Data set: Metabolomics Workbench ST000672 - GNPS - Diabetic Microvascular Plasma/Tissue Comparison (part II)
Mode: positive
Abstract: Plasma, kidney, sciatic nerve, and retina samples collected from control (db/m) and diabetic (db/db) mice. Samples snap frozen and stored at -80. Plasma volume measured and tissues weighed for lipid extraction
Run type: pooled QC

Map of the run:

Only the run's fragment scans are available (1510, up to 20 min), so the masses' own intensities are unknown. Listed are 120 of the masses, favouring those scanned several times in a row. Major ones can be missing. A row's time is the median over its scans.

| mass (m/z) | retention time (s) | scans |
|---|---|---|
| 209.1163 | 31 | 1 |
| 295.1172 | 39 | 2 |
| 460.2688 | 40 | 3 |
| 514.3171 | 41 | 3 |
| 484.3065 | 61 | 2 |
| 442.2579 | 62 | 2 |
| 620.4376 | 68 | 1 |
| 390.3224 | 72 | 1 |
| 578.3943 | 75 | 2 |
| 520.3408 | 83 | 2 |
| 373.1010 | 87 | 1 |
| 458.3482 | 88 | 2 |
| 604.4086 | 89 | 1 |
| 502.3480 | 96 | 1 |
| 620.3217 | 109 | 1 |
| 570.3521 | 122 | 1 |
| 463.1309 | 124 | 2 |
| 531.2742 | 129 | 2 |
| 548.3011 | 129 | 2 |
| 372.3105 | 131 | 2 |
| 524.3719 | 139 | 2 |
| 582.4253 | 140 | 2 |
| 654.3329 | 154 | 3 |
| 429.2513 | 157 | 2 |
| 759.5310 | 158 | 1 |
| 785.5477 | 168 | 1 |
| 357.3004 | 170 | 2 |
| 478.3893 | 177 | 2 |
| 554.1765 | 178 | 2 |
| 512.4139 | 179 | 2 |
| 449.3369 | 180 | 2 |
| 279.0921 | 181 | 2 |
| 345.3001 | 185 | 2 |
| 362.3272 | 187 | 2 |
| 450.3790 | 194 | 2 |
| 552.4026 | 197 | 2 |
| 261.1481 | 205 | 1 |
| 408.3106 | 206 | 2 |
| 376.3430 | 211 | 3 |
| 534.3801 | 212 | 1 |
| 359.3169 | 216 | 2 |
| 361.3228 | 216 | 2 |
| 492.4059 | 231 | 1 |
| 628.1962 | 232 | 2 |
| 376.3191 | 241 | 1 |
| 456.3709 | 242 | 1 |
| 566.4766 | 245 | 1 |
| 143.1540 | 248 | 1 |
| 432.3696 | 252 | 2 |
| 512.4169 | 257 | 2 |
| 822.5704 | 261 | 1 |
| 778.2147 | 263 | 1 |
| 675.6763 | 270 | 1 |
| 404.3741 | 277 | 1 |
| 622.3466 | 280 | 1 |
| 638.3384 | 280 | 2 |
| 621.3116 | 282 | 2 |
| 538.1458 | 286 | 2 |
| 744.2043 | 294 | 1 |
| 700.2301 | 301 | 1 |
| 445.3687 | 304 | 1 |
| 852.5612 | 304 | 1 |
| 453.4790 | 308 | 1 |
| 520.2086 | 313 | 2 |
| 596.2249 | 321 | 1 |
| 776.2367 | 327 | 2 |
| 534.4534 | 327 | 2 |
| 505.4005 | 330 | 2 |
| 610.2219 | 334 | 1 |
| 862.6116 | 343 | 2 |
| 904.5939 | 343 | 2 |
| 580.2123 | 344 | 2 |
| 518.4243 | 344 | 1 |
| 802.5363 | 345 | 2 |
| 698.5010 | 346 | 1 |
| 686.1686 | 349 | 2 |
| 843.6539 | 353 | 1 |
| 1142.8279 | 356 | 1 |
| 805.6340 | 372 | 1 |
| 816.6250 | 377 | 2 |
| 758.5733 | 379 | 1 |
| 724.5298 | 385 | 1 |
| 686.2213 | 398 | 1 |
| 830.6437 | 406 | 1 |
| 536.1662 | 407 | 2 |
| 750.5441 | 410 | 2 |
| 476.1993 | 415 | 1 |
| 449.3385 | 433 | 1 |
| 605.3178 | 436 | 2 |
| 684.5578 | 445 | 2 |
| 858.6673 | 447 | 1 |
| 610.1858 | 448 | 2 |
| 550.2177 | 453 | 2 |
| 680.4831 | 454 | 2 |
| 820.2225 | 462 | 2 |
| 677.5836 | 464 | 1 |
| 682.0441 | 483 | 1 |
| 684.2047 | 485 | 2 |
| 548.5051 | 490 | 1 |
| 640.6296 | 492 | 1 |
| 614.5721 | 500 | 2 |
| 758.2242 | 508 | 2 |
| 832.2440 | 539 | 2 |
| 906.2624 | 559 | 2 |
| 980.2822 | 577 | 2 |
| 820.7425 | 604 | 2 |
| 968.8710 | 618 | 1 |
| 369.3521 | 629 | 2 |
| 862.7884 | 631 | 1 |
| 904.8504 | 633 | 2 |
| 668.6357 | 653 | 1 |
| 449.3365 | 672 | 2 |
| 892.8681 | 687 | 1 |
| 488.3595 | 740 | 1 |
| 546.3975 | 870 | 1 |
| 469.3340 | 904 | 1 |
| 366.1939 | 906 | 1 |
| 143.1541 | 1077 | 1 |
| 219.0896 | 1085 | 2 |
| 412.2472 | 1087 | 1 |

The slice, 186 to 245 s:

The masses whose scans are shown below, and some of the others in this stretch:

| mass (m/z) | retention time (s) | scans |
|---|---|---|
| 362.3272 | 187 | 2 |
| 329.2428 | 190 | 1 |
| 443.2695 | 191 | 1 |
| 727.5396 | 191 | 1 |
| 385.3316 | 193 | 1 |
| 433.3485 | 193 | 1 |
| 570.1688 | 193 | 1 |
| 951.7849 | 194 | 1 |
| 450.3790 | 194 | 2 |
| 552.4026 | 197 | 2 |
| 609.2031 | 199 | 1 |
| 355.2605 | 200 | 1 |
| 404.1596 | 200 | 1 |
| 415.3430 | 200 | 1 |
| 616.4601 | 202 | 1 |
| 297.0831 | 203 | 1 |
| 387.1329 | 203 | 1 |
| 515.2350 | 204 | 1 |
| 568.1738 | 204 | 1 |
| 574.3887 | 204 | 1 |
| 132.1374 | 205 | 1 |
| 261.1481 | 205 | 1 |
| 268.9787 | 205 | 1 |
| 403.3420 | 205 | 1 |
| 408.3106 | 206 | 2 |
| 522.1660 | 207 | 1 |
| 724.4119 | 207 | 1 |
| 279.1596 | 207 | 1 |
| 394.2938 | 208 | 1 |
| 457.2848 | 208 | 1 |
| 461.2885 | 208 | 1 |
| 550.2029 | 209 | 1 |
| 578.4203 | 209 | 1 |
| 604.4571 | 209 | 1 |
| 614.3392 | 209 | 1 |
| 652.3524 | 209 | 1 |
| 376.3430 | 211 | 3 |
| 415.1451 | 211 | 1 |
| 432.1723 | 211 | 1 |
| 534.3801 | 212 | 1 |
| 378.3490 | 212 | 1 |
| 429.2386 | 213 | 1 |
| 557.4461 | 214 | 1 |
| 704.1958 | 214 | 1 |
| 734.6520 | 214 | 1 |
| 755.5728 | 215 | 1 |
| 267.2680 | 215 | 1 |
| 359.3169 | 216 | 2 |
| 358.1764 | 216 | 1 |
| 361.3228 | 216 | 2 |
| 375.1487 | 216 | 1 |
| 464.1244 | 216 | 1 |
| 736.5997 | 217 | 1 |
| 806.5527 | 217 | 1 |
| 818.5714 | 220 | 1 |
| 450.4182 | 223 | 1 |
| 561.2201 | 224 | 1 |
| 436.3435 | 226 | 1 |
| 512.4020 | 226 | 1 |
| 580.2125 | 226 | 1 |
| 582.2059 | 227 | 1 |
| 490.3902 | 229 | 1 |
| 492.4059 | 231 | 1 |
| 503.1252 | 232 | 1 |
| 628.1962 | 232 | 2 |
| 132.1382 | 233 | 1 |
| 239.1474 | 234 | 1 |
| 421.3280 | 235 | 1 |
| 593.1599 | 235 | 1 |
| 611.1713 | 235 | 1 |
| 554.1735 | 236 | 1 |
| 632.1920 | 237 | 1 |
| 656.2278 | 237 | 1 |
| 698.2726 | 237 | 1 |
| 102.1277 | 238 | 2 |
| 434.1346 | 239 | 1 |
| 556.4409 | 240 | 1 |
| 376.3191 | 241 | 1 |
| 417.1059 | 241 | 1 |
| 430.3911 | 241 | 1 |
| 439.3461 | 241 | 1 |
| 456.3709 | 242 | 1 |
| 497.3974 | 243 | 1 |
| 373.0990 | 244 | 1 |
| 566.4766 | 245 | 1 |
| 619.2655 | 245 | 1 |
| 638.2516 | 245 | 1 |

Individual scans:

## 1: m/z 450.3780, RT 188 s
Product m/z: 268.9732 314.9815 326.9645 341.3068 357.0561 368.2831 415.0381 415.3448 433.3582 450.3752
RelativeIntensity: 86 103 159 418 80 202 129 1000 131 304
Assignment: Ion formula probably C24H52NO6+. Confidence 0.59. Likely class: Glycerolipids.
Peak assignments:
  341.3068: C21H41O3+
  415.3448: C24H47O5+ loss of H2O + NH3
Candidates for C24H48O6 [M+NH4]+, with the chance of each:
  3-(2,3-Dihydroxypropoxy)-2-hydroxypropyl stearate, CCCCCCCCCCCCCCCCCC(=O)OCC(O)COCC(O)CO: 40%
  not listed: 60%

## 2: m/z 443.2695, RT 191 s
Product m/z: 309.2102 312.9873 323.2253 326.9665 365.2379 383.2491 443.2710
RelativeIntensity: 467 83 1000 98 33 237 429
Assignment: Mass differences fit C2H4O2 to 383.2491. Formula candidates: C29H35N2O2+ 0.30. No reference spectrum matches.

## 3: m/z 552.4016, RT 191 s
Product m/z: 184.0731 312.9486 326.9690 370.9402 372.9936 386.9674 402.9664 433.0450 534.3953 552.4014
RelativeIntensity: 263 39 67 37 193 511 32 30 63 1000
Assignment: [M+H]+ of LPC 20:0, C28H58NO7P (rule-based lipid annotation).
Peak assignments:
  184.0731: C5H15NO4P+
  534.3953: C28H57NO6P+ loss of H2O
  552.4014: C28H59NO7P+ (precursor)

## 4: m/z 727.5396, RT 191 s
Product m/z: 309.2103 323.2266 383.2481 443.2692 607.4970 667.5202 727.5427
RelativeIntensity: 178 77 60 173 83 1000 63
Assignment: Mass differences fit C2H4O2 to 667.5202. Formula candidates: C40H76N2O7P+ 0.24. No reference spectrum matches.

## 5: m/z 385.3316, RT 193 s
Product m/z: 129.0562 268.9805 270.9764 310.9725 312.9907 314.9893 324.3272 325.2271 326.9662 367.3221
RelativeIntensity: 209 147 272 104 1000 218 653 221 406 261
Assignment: Mass differences fit H2O to 367.3221. By mass alone: 129.0562 C6H9O3+. No formula scored well. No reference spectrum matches.

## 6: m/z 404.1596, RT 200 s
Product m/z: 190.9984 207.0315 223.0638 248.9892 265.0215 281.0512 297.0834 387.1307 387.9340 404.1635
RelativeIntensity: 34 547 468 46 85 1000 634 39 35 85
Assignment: Likely siloxane background ion. Confidence 0.95.

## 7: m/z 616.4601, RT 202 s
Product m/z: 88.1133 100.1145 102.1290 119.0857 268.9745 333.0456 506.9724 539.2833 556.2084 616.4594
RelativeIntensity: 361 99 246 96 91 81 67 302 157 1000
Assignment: By mass alone: 119.0857 C9H11+, 102.1290 C6H16N+, 88.1133 C5H14N+. No formula scored well. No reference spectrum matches.

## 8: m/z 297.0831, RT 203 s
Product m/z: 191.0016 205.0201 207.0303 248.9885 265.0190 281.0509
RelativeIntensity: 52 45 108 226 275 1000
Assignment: Likely siloxane background ion. Confidence 0.95.

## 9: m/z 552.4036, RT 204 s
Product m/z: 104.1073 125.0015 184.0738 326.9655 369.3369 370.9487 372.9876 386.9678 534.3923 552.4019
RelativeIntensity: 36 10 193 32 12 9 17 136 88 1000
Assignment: Level 3: LPC 20:0 | C28H58NO7P | [M+H]+.
Peak assignments:
  104.1073: C5H14NO+
  125.0015: C2H6O4P+
  184.0738: C5H15NO4P+
  369.3369: C23H45O3+
  534.3923: C28H57NO6P+ loss of H2O
  552.4019: C28H59NO7P+ (precursor)

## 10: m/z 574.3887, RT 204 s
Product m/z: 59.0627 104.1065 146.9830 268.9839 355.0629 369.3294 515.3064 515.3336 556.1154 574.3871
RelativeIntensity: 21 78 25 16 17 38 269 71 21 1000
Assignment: Ion formula probably C28H58NNaO7P+. A better scan would help confirm this.

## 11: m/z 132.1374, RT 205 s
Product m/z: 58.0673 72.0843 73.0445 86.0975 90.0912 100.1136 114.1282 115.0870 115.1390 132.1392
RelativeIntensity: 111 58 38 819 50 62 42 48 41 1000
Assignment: C7H18NO+; most likely C7H17NO as [M+H]+. No structure assigned. Confidence 0.92. Likely class: Organonitrogen compounds.
Peak assignments:
  86.0975: C5H12N+ loss of C2H6O
  90.0912: C4H12NO+ loss of C3H6
  100.1136: C6H14N+ loss of CH4O
  114.1282: C7H16N+ loss of H2O
  132.1392: C7H18NO+ (precursor)

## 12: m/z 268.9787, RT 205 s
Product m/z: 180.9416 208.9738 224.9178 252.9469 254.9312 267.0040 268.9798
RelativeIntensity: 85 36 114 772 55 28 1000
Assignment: Likely inorganic or metal-containing ion. Confidence 0.80.

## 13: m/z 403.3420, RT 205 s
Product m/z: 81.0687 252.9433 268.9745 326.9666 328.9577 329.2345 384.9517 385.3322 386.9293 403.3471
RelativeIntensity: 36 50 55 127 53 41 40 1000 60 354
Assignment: Ion formula probably C23H47O5+. Confidence 0.52.
Peak assignments:
  385.3322: C23H45O4+ loss of H2O
  403.3471: C23H47O5+ (precursor)
Candidates for C23H46O5 [M+H]+, with the chance of each:
  [2-hydroxy-3-(2-hydroxyethoxy)propyl] octadecanoate, CCCCCCCCCCCCCCCCCC(=O)OCC(O)COCCO: 23%
  1,3-bis(1-hydroxydecoxy)propan-2-one, CCCCCCCCCC(O)OCC(=O)COC(O)CCCCCCCCC: 5%
  1,3-dihydroxy-2,2-bis(hydroxymethyl)henicosan-4-one, CCCCCCCCCCCCCCCCCC(=O)C(O)C(CO)(CO)CO: 4%
  not listed: 68%

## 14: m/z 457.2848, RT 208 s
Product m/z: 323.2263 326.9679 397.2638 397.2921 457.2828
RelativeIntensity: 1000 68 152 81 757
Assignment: Mass differences fit C2H4O2 to 397.2638. Formula candidates: C30H37N2O2+ 0.15. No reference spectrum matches.

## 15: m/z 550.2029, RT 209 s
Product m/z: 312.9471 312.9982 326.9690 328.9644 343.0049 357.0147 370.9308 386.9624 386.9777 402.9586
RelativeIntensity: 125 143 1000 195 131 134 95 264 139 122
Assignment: No formula scored well. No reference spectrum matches.

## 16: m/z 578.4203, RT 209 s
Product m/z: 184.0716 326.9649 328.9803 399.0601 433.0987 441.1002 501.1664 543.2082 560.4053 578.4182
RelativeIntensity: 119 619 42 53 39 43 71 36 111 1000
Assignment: Ion formula probably C30H61NO7P+.

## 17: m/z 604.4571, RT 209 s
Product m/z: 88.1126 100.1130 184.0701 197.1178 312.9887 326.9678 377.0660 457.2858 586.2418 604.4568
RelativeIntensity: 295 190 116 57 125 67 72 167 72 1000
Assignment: By mass alone: 100.1130 C6H14N+, 88.1126 C5H14N+. No formula scored well. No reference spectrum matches.

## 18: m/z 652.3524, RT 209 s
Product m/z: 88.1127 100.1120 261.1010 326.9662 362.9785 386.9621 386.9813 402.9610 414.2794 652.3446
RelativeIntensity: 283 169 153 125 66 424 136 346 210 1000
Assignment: By mass alone: 100.1120 C6H14N+, 88.1127 C5H14N+. No formula scored well. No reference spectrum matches.

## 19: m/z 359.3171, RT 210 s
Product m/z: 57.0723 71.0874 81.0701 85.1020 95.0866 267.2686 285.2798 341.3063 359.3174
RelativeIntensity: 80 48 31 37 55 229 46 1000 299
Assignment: Level 3: C21H42O4 | [M+H]+ | MG 18:0 or isomer. Belongs to monoacylglycerol.
Peak assignments:
  81.0701: C6H9+
  85.1020: C6H13+
  95.0866: C7H11+
  267.2686: C18H35O+ loss of C3H8O3
  285.2798: C18H37O2+ loss of C3H6O2
  341.3063: C21H41O3+ loss of H2O
  359.3174: C21H43O4+ (precursor)

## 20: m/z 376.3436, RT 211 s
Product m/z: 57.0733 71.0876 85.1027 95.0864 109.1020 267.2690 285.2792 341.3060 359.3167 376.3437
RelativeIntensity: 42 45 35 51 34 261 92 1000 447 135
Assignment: Elutes with scan 19, and together they fit one molecule, C21H42O4, as [M+H]+ there and [M+NH4]+ here. So this ion is probably C21H46NO4+.
Peak assignments:
  95.0864: C7H11+
  267.2690: C18H35O+
  285.2792: C18H37O2+ loss of C3H9NO2
  341.3060: C21H41O3+ loss of H2O + NH3
  359.3167: C21H43O4+ loss of NH3
  376.3437: C21H46NO4+ (precursor)

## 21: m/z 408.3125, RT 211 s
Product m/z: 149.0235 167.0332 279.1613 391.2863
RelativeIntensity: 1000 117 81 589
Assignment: C24H42NO4+; most likely C24H38O4 as [M+NH4]+. No structure assigned. Confidence 0.87. Likely class: Benzene and substituted derivatives.
Peak assignments:
  149.0235: C8H5O3+
  279.1613: C16H23O4+
  391.2863: C24H39O4+ loss of NH3

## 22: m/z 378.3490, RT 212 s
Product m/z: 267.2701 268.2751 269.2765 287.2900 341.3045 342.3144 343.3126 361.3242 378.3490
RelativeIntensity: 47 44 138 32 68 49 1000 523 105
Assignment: Ion formula probably C21H46NO4+. What was isolated is the M+2 isotope of that ion.

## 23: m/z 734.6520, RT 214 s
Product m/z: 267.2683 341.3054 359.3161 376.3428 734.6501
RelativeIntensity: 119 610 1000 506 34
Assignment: Elutes with scan 19, and together they fit one molecule, C21H42O4, as [M+H]+ there and [2M+NH4]+ here. Tentatively the lipid MG 18:0 (C21H42O4, [2M+NH4]+). This ion alone may not settle the call. Confidence 0.52.
Peak assignments:
  267.2683: C18H35O+
  341.3054: C21H41O3+
  359.3161: C21H43O4+
  376.3428: C21H46NO4+
  734.6501: C42H88NO8+ (precursor)

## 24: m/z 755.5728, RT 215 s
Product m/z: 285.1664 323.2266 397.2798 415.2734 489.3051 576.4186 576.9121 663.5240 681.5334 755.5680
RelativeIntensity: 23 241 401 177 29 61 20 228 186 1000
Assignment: Formula candidates: C42H80N2O7P+ 0.26. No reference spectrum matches.

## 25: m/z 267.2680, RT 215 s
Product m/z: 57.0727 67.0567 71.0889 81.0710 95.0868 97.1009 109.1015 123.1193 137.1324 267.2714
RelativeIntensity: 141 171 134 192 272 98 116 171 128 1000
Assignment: Composition C18H35O+; not identified further. A better scan would help confirm this.

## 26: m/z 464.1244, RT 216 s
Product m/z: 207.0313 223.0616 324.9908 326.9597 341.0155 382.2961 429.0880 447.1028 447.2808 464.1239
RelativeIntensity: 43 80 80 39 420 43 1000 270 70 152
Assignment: Likely siloxane background ion. Confidence 0.95.

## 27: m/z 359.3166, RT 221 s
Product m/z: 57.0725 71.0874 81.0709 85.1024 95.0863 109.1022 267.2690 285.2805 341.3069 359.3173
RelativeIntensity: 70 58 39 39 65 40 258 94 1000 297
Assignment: C21H42O4, [M+H]+: MG 18:0 or an isomer (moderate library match). Branching and the place of the chain on the backbone are not determined. (monoacylglycerol).
Peak assignments:
  81.0709: C6H9+
  85.1024: C6H13+
  95.0863: C7H11+
  109.1022: C8H13+
  267.2690: C18H35O+ loss of C3H8O3
  285.2805: C18H37O2+ loss of C3H6O2
  341.3069: C21H41O3+ loss of H2O
  359.3173: C21H43O4+ (precursor)

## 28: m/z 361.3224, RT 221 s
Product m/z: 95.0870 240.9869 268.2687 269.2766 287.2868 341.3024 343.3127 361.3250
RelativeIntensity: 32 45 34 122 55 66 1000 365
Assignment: Ion formula probably C21H43O4+. What was isolated is the M+2 isotope of that ion.

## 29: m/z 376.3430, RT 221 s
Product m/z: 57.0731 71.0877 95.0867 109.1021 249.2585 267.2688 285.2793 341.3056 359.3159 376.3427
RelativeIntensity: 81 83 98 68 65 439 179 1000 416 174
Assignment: Elutes with scan 19, and the two masses fit one molecule, C21H42O4, as [M+H]+ there and [M+NH4]+ here. The ion is then C21H46NO4+.
Peak assignments:
  95.0867: C7H11+
  109.1021: C8H13+
  249.2585: C18H33+
  267.2688: C18H35O+
  285.2793: C18H37O2+ loss of C3H9NO2
  341.3056: C21H41O3+ loss of H2O + NH3
  359.3159: C21H43O4+ loss of NH3
  376.3427: C21H46NO4+ (precursor)

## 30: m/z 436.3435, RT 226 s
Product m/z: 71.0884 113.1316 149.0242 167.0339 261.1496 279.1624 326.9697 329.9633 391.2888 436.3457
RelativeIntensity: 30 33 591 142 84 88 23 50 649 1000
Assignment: C26H46NO4+; most likely C26H42O4 as [M+NH4]+. No structure assigned. A better scan would help confirm this. Confidence 0.78.
Peak assignments:
  149.0242: C8H5O3+
  167.0339: C8H7O4+
  391.2888: C24H39O4+ loss of C2H7N
  436.3457: C26H46NO4+ (precursor)

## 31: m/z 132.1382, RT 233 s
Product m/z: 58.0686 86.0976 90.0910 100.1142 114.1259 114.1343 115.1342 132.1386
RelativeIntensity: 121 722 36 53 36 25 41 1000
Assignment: C7H18NO+; most likely C7H17NO as [M+H]+. No structure assigned. Confidence 0.78. Likely class: Organonitrogen compounds. A better scan would help confirm this.
Peak assignments:
  86.0976: C5H12N+ loss of C2H6O
  90.0910: C4H12NO+ loss of C3H6
  132.1386: C7H18NO+ (precursor)

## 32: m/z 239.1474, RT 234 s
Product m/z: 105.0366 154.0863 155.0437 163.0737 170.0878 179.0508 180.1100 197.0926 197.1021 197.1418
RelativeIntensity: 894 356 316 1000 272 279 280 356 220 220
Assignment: No formula scored well. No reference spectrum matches.

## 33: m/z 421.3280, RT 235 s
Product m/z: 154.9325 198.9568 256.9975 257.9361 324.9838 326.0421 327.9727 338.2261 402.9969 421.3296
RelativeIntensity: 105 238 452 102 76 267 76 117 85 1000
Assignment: Ion formula probably C24H46NaO4+. This ion alone may not settle the call.

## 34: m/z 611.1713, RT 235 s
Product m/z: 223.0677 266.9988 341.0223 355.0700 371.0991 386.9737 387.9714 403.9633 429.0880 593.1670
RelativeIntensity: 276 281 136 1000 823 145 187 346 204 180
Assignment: Likely siloxane background ion. Confidence 0.95.

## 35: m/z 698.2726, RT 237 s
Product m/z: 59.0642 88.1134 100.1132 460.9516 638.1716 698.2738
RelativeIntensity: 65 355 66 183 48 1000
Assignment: By mass alone: 100.1132 C6H14N+, 88.1134 C5H14N+. No formula scored well. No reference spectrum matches.

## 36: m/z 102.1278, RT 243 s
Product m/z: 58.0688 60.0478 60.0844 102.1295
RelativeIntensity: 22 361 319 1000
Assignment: Ion formula probably C6H16N+.

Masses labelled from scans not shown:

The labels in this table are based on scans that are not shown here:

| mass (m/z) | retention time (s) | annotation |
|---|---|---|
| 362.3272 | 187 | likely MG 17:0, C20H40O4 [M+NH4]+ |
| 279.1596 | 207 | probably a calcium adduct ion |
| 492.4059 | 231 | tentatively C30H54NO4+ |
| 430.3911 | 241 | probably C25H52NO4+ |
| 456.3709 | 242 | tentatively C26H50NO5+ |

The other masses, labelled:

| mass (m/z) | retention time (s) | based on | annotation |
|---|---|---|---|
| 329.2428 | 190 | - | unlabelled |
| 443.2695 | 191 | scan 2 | unlabelled |
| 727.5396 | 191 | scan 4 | unlabelled |
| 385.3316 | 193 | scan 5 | unlabelled |
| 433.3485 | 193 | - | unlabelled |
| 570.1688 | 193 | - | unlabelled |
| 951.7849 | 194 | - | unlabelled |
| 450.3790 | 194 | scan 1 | tentatively C24H52NO6+ |
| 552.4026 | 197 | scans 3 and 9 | LPC 20:0, C28H58NO7P [M+H]+ |
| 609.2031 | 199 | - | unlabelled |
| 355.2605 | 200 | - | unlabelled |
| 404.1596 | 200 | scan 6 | probably a siloxane background ion |
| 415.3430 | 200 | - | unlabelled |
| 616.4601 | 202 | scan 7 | unlabelled |
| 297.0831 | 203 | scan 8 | probably a siloxane background ion |
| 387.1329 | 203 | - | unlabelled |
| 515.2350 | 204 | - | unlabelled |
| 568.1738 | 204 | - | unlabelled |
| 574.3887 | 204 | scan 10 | tentatively C28H58NNaO7P+ |
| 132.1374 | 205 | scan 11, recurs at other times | probably C7H17NO [M+H]+ (perhaps background, or a peak's tail) |
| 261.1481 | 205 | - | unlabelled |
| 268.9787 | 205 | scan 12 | probably an inorganic or metal-containing ion |
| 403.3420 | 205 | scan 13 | tentatively C23H47O5+ |
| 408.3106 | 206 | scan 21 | probably C24H38O4 [M+NH4]+ |
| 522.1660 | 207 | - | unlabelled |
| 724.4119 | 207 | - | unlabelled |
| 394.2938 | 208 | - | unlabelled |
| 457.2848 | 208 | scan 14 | unlabelled |
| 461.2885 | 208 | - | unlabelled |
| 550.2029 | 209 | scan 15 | unlabelled |
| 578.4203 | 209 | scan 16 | tentatively C30H61NO7P+ |
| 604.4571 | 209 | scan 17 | unlabelled |
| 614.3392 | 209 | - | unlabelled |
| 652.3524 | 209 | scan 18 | unlabelled |
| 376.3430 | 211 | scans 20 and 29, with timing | probably [M+NH4]+ of the molecule that gives 359.3169 (tentatively MG 18:0 or an isomer) |
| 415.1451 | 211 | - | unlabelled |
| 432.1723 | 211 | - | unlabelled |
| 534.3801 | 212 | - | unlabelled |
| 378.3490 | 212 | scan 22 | perhaps an isotope peak of C21H46NO4+ |
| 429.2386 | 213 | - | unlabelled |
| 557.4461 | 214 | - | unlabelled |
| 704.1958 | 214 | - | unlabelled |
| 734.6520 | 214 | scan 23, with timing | probably [2M+NH4]+ of the molecule that gives 359.3169 (tentatively MG 18:0 or an isomer) |
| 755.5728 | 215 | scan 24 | unlabelled |
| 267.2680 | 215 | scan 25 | probably C18H35O+ |
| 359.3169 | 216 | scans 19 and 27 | tentatively MG 18:0 or an isomer, C21H42O4 [M+H]+ |
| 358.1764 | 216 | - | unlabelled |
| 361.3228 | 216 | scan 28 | perhaps an isotope peak of C21H43O4+ |
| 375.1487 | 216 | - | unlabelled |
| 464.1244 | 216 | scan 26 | probably a siloxane background ion |
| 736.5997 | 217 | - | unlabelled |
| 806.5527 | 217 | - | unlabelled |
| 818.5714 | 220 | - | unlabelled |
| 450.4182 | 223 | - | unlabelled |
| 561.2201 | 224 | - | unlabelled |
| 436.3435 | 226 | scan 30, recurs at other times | probably C26H42O4 [M+NH4]+ (perhaps background, or a peak's tail) |
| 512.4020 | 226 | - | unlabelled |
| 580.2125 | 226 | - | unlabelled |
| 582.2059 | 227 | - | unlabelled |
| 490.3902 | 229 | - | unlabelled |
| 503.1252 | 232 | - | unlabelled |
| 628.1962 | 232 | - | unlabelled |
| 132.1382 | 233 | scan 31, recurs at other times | probably C7H17NO [M+H]+ (perhaps background, or a peak's tail) |
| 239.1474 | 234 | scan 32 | unlabelled |
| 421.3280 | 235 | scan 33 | tentatively C24H46NaO4+ |
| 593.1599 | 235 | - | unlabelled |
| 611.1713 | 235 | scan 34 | probably a siloxane background ion |
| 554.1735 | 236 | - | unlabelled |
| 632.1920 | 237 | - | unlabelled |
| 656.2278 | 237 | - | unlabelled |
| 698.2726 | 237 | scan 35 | unlabelled |
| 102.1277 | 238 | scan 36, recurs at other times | tentatively C6H16N+ (perhaps background, or a peak's tail) |
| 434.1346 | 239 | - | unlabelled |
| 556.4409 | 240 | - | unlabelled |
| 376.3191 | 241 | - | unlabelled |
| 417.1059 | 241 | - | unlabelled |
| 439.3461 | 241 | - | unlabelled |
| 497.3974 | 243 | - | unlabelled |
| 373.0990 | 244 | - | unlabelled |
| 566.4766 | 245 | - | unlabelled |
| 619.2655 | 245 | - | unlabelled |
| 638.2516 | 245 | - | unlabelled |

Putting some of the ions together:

- At 216 s, 3 masses probably come from one molecule, tentatively MG 18:0 or an isomer (C21H42O4): 359.3169 [M+H]+, 376.3430 [M+NH4]+ and 734.6520 [2M+NH4]+.